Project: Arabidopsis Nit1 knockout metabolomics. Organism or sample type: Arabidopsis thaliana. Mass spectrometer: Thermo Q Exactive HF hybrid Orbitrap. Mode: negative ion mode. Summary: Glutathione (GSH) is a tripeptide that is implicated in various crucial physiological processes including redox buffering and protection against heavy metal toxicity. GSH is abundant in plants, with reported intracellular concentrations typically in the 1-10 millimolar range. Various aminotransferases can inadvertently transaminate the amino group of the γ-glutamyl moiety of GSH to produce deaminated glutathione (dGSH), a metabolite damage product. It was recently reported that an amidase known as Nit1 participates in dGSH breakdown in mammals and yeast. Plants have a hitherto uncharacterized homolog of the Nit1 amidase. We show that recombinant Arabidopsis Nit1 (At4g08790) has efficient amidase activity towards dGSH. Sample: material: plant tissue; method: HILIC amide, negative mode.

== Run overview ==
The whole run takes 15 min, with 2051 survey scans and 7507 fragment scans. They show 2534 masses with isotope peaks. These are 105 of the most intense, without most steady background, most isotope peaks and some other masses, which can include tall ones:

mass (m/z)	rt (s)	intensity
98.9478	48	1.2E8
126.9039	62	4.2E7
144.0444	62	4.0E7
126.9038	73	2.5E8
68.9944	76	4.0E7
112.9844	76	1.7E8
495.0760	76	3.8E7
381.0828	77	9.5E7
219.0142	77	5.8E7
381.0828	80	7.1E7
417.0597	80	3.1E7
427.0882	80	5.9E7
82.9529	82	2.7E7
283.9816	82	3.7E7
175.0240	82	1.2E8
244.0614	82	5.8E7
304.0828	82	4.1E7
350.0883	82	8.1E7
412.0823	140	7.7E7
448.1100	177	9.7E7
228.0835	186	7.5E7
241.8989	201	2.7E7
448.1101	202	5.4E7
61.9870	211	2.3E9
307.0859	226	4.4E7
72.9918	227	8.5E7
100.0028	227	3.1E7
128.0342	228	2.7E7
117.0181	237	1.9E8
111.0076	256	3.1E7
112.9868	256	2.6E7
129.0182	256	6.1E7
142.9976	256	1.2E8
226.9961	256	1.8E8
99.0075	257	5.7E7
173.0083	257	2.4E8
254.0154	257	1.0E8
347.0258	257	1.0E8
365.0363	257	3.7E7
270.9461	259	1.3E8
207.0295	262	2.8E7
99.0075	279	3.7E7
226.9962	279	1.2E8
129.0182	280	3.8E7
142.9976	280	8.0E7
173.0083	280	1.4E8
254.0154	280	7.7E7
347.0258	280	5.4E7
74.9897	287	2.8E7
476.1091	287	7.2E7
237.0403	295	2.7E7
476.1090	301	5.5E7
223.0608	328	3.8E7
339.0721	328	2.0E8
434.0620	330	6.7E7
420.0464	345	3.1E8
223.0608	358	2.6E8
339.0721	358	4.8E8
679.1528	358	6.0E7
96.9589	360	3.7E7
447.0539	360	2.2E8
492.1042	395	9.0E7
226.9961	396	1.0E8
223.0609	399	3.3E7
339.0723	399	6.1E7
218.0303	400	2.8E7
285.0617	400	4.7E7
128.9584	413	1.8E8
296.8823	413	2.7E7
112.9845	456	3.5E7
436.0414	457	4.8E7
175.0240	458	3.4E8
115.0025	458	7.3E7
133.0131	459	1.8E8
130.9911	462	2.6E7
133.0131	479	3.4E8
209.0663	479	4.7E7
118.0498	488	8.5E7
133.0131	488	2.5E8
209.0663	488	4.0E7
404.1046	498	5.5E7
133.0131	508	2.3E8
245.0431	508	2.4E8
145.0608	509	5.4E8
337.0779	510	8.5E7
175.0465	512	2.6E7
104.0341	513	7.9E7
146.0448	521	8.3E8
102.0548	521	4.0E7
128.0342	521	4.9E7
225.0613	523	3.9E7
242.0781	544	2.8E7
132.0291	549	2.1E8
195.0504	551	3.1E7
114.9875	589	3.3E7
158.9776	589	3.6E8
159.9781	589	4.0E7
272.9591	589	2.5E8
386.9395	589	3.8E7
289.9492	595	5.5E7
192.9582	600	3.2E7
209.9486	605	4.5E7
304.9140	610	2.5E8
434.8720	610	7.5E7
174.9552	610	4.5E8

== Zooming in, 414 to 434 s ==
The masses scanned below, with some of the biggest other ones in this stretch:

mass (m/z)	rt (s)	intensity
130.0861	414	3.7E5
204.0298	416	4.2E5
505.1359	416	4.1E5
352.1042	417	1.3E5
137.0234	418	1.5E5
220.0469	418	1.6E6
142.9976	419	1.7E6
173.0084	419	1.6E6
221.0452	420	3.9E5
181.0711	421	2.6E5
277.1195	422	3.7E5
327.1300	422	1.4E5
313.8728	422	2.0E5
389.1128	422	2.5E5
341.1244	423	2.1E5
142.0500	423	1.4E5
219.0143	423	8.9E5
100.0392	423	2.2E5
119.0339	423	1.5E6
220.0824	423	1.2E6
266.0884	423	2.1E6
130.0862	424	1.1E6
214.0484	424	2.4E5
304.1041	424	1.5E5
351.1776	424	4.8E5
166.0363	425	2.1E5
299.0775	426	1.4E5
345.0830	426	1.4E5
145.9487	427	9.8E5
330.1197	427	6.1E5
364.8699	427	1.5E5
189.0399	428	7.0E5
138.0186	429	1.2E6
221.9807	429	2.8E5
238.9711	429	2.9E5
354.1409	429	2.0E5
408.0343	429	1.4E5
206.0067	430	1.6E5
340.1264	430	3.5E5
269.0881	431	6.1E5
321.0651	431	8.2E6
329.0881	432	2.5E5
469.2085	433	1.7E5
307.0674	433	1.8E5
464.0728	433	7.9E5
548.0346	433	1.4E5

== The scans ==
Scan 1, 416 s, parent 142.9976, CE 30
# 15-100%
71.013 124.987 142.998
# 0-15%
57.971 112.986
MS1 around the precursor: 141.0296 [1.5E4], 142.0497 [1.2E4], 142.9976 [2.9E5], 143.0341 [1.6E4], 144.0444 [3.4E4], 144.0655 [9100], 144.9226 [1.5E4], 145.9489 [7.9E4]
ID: Losses from the precursor: CH2O to 112.986. Tentative composition C5H3O5-. Confidence 0.71.

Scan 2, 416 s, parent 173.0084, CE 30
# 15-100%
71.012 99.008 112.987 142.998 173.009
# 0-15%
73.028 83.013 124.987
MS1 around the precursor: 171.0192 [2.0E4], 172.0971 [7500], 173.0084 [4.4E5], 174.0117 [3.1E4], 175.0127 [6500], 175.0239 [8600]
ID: [M-H]- of Dehydroascorbic acid (C6H6O6); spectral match. O=C1OC(C(O)CO)C(=O)C1=O

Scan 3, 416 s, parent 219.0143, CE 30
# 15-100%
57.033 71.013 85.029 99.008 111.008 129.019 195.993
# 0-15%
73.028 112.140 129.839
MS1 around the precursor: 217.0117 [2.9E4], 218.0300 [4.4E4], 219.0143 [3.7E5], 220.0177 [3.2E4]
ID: The ion is C7H7O8-. Confidence 0.99.

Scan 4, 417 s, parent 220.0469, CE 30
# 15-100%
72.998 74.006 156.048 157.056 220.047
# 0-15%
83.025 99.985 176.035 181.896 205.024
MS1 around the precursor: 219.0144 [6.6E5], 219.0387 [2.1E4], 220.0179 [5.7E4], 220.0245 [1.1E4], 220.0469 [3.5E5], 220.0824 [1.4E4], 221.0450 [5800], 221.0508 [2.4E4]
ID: Tentative composition C8H14NO2S2-. Confidence 0.60.

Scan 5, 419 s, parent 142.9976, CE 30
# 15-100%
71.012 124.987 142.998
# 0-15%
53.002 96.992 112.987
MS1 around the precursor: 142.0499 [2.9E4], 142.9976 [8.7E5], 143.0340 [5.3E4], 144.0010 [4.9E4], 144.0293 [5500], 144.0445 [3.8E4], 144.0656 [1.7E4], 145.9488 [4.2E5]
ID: The ion is C5H3O5-. Confidence 0.91.

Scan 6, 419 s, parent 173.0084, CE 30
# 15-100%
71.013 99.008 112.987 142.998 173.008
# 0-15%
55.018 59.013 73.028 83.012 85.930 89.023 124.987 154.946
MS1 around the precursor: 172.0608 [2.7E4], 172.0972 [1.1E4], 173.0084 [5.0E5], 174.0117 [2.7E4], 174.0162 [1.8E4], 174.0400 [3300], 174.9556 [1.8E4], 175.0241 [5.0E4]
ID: [M-H]- of Dehydroascorbic acid (C6H6O6); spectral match. C(O)(CO)C1OC(=O)C(=O)C1=O

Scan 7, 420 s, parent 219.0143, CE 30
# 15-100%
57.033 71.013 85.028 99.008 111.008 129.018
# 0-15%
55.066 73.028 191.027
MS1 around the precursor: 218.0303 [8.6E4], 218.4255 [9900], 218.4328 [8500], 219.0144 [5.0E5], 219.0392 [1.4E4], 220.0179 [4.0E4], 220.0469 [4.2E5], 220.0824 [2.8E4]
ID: The ion is C7H7O8-. Confidence 0.99.

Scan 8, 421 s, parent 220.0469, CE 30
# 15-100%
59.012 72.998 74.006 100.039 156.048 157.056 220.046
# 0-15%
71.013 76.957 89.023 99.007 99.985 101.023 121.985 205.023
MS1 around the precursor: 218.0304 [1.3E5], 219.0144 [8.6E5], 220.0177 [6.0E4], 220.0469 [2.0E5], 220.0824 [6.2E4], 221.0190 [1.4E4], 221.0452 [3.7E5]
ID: Tentative composition C8H14NO2S2-. Confidence 0.60.

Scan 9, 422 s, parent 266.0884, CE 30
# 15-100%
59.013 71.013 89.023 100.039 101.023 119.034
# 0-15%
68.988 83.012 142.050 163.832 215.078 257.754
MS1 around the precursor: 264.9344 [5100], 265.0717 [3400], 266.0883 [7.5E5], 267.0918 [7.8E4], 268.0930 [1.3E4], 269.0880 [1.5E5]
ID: N-acetylglucosamine, C8H15NO6, [M+HCOO]-, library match (level 2). SMILES CC(O)=NC1C(O)OC(CO)C(O)C1O Ambiguous: N-Acetyl-D-Mannosamine (CC(=O)NC(C=O)C(O)C(O)C(O)CO) fits too.

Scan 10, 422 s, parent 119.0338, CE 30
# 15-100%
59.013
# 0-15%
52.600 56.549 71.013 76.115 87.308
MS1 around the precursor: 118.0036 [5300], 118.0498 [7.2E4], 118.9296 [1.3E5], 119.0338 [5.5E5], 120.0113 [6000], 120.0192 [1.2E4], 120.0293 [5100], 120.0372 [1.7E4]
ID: Losses from the precursor: C2H4O2 to 59.013. The ion is C4H7O4-. Confidence 0.92.

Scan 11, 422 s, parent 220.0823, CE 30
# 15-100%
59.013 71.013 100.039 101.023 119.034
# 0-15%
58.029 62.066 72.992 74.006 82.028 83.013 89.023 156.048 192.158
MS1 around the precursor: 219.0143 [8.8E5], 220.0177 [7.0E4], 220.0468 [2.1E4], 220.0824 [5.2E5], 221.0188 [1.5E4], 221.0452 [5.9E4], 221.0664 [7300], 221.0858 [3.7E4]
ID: Comes out with scan 9, and together they fit one molecule, C8H15NO6, as [M+HCOO]- there and [M-H]- here. Level 2: N-acetylglucosamine | C8H15NO6 | [M-H]- | CC(O)=NC1C(O)OC(CO)C(O)C1O Ambiguous: N-Acetyl-D-Mannosamine (CC(=O)NC(C=O)C(O)C(O)C(O)CO) fits too.

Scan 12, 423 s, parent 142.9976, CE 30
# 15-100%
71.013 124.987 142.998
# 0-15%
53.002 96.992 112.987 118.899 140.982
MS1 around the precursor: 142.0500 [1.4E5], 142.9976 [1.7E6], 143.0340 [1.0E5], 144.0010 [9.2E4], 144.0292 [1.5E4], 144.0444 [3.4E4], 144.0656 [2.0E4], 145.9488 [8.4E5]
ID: The ion is C5H3O5-. Confidence 1.00.

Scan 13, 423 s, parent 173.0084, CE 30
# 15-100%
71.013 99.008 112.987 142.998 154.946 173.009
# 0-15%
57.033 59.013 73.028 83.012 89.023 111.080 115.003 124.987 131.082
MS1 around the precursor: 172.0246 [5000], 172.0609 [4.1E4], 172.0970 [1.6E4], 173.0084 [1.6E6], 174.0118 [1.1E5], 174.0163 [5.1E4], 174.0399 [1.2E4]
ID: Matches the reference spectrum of Dehydroascorbic acid. Formula C6H6O6, ion [M-H]-, structure O=C1OC(C(O)CO)C(=O)C1=O.

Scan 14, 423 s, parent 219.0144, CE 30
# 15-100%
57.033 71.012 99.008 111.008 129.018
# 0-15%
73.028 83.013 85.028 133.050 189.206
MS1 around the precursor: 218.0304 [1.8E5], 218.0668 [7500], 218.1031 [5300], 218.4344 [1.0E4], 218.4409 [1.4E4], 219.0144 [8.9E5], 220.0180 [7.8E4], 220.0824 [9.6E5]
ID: The ion is C7H7O8-. Confidence 0.99.

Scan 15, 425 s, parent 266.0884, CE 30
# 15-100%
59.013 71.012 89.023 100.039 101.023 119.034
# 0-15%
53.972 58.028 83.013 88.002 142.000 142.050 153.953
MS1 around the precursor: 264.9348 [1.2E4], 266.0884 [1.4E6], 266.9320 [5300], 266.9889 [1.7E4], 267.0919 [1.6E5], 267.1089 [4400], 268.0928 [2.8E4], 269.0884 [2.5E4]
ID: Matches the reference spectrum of N-acetylglucosamine. Formula C8H15NO6, ion [M+HCOO]-, structure CC(O)=NC1C(O)OC(CO)C(O)C1O. Could also be N-Acetyl-D-Mannosamine (CC(=O)NC(C=O)C(O)C(O)C(O)CO).

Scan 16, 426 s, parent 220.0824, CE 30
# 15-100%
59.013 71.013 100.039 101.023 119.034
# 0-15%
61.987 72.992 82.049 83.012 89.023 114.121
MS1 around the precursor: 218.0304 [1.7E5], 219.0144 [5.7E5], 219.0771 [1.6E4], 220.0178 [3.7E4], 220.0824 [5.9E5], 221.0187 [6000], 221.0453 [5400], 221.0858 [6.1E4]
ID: Elutes with scan 9, and the two masses fit one molecule, C8H15NO6, as [M+HCOO]- there and [M-H]- here. Putatively N-acetylglucosamine (C8H15NO6, [M-H]-): OC1C(O)C(CO)OC(O)C1N=C(C)O The spectrum does not separate it from N-Acetyl-D-Mannosamine (CC(=O)NC(C=O)C(O)C(O)C(O)CO).

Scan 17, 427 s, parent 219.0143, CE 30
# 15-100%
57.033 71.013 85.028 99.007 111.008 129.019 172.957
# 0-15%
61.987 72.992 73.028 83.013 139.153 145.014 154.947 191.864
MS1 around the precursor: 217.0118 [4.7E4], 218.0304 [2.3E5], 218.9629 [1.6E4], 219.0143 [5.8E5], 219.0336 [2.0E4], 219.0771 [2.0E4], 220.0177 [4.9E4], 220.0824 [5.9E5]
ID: The ion is C7H7O8-. Confidence 0.99.

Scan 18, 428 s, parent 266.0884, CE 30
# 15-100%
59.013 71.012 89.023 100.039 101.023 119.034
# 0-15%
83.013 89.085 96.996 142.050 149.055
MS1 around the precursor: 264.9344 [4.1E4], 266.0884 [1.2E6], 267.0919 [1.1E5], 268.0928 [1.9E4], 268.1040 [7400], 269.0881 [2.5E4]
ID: N-acetylglucosamine, C8H15NO6, [M+HCOO]-, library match (level 2). SMILES CC(O)=NC1C(O)OC(CO)C(O)C1O The isomer N-Acetyl-D-Mannosamine (CC(=O)NC(C=O)C(O)C(O)C(O)CO) fits about as well.

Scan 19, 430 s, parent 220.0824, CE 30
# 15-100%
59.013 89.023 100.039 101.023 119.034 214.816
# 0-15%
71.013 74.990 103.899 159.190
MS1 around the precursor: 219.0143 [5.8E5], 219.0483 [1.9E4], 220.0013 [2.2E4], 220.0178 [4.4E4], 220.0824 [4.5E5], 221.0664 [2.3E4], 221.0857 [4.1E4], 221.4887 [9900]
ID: Appears at about the same time as scan 9, and the two masses fit one molecule, C8H15NO6, as [M+HCOO]- there and [M-H]- here. Neutral formula C8H15NO6 ([M-H]-); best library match N-acetylglucosamine, SMILES CC(O)=NC1C(O)OC(CO)C(O)C1O. Alternative with the same formula: N-Acetyl-D-Mannosamine (CC(=O)NC(C=O)C(O)C(O)C(O)CO).

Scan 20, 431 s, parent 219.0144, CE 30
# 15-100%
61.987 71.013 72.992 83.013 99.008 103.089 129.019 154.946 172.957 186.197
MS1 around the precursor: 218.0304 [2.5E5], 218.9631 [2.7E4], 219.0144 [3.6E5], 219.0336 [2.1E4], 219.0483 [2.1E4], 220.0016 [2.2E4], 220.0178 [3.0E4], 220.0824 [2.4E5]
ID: The ion is C7H7O8-. Confidence 0.97.

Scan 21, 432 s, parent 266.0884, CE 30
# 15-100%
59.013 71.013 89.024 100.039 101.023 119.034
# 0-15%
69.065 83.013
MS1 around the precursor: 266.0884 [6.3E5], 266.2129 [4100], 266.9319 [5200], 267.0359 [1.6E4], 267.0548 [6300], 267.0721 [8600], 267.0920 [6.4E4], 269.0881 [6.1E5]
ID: C8H15NO6, seen as [M+HCOO]-. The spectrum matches N-acetylglucosamine, CC(O)=NC1C(O)OC(CO)C(O)C1O (MSI level 2). Could also be N-Acetyl-D-Mannosamine (CC(=O)NC(C=O)C(O)C(O)C(O)CO).

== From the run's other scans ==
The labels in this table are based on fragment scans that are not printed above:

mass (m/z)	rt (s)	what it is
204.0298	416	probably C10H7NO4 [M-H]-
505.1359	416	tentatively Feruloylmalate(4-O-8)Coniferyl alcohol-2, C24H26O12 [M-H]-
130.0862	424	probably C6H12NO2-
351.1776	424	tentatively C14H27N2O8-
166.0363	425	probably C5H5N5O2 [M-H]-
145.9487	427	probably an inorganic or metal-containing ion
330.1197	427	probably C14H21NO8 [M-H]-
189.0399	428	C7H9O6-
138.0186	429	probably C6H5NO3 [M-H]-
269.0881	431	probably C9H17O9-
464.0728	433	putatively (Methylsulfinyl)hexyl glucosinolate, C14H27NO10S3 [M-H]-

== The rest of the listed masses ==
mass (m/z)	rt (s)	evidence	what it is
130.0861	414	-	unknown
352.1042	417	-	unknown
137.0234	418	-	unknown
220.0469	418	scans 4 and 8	tentatively C8H14NO2S2-
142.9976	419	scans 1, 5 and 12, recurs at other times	tentatively C5H3O5- (perhaps background, or a peak's tail)
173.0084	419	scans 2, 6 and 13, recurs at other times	putatively Dehydroascorbic acid, C6H6O6 [M-H]- (perhaps background, or a peak's tail)
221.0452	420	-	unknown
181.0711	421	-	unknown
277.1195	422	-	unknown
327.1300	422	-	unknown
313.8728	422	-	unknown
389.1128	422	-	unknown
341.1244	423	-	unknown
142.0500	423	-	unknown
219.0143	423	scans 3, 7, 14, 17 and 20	C7H7O8-
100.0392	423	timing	probably an in-source fragment of the molecule that gives 266.0884 (putatively N-acetylglucosamine or an isomer)
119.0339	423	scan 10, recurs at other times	C4H7O4- (perhaps background, or a peak's tail)
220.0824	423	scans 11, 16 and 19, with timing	probably [M-H]- of the molecule that gives 266.0884 (putatively N-acetylglucosamine or an isomer)
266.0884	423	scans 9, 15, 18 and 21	putatively N-acetylglucosamine or an isomer, C8H15NO6 [M+HCOO]-
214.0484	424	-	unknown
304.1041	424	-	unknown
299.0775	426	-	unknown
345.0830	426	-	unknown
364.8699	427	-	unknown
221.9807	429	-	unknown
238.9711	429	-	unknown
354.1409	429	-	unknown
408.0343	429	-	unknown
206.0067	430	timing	probably [M-H+HCOONa]- of the molecule that gives 138.0186 (C6H5NO3)
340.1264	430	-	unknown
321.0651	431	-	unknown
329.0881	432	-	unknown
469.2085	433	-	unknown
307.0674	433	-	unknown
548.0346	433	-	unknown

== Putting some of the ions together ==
- At 423 s, 3 masses probably come from one molecule, putatively N-acetylglucosamine or an isomer (C8H15NO6): 266.0884 [M+HCOO]-, 220.0824 [M-H]- and 100.0392 fragment.
- At 429 s, 2 masses probably come from one molecule, C6H5NO3: 138.0186 [M-H]- and 206.0067 [M-H+HCOONa]-.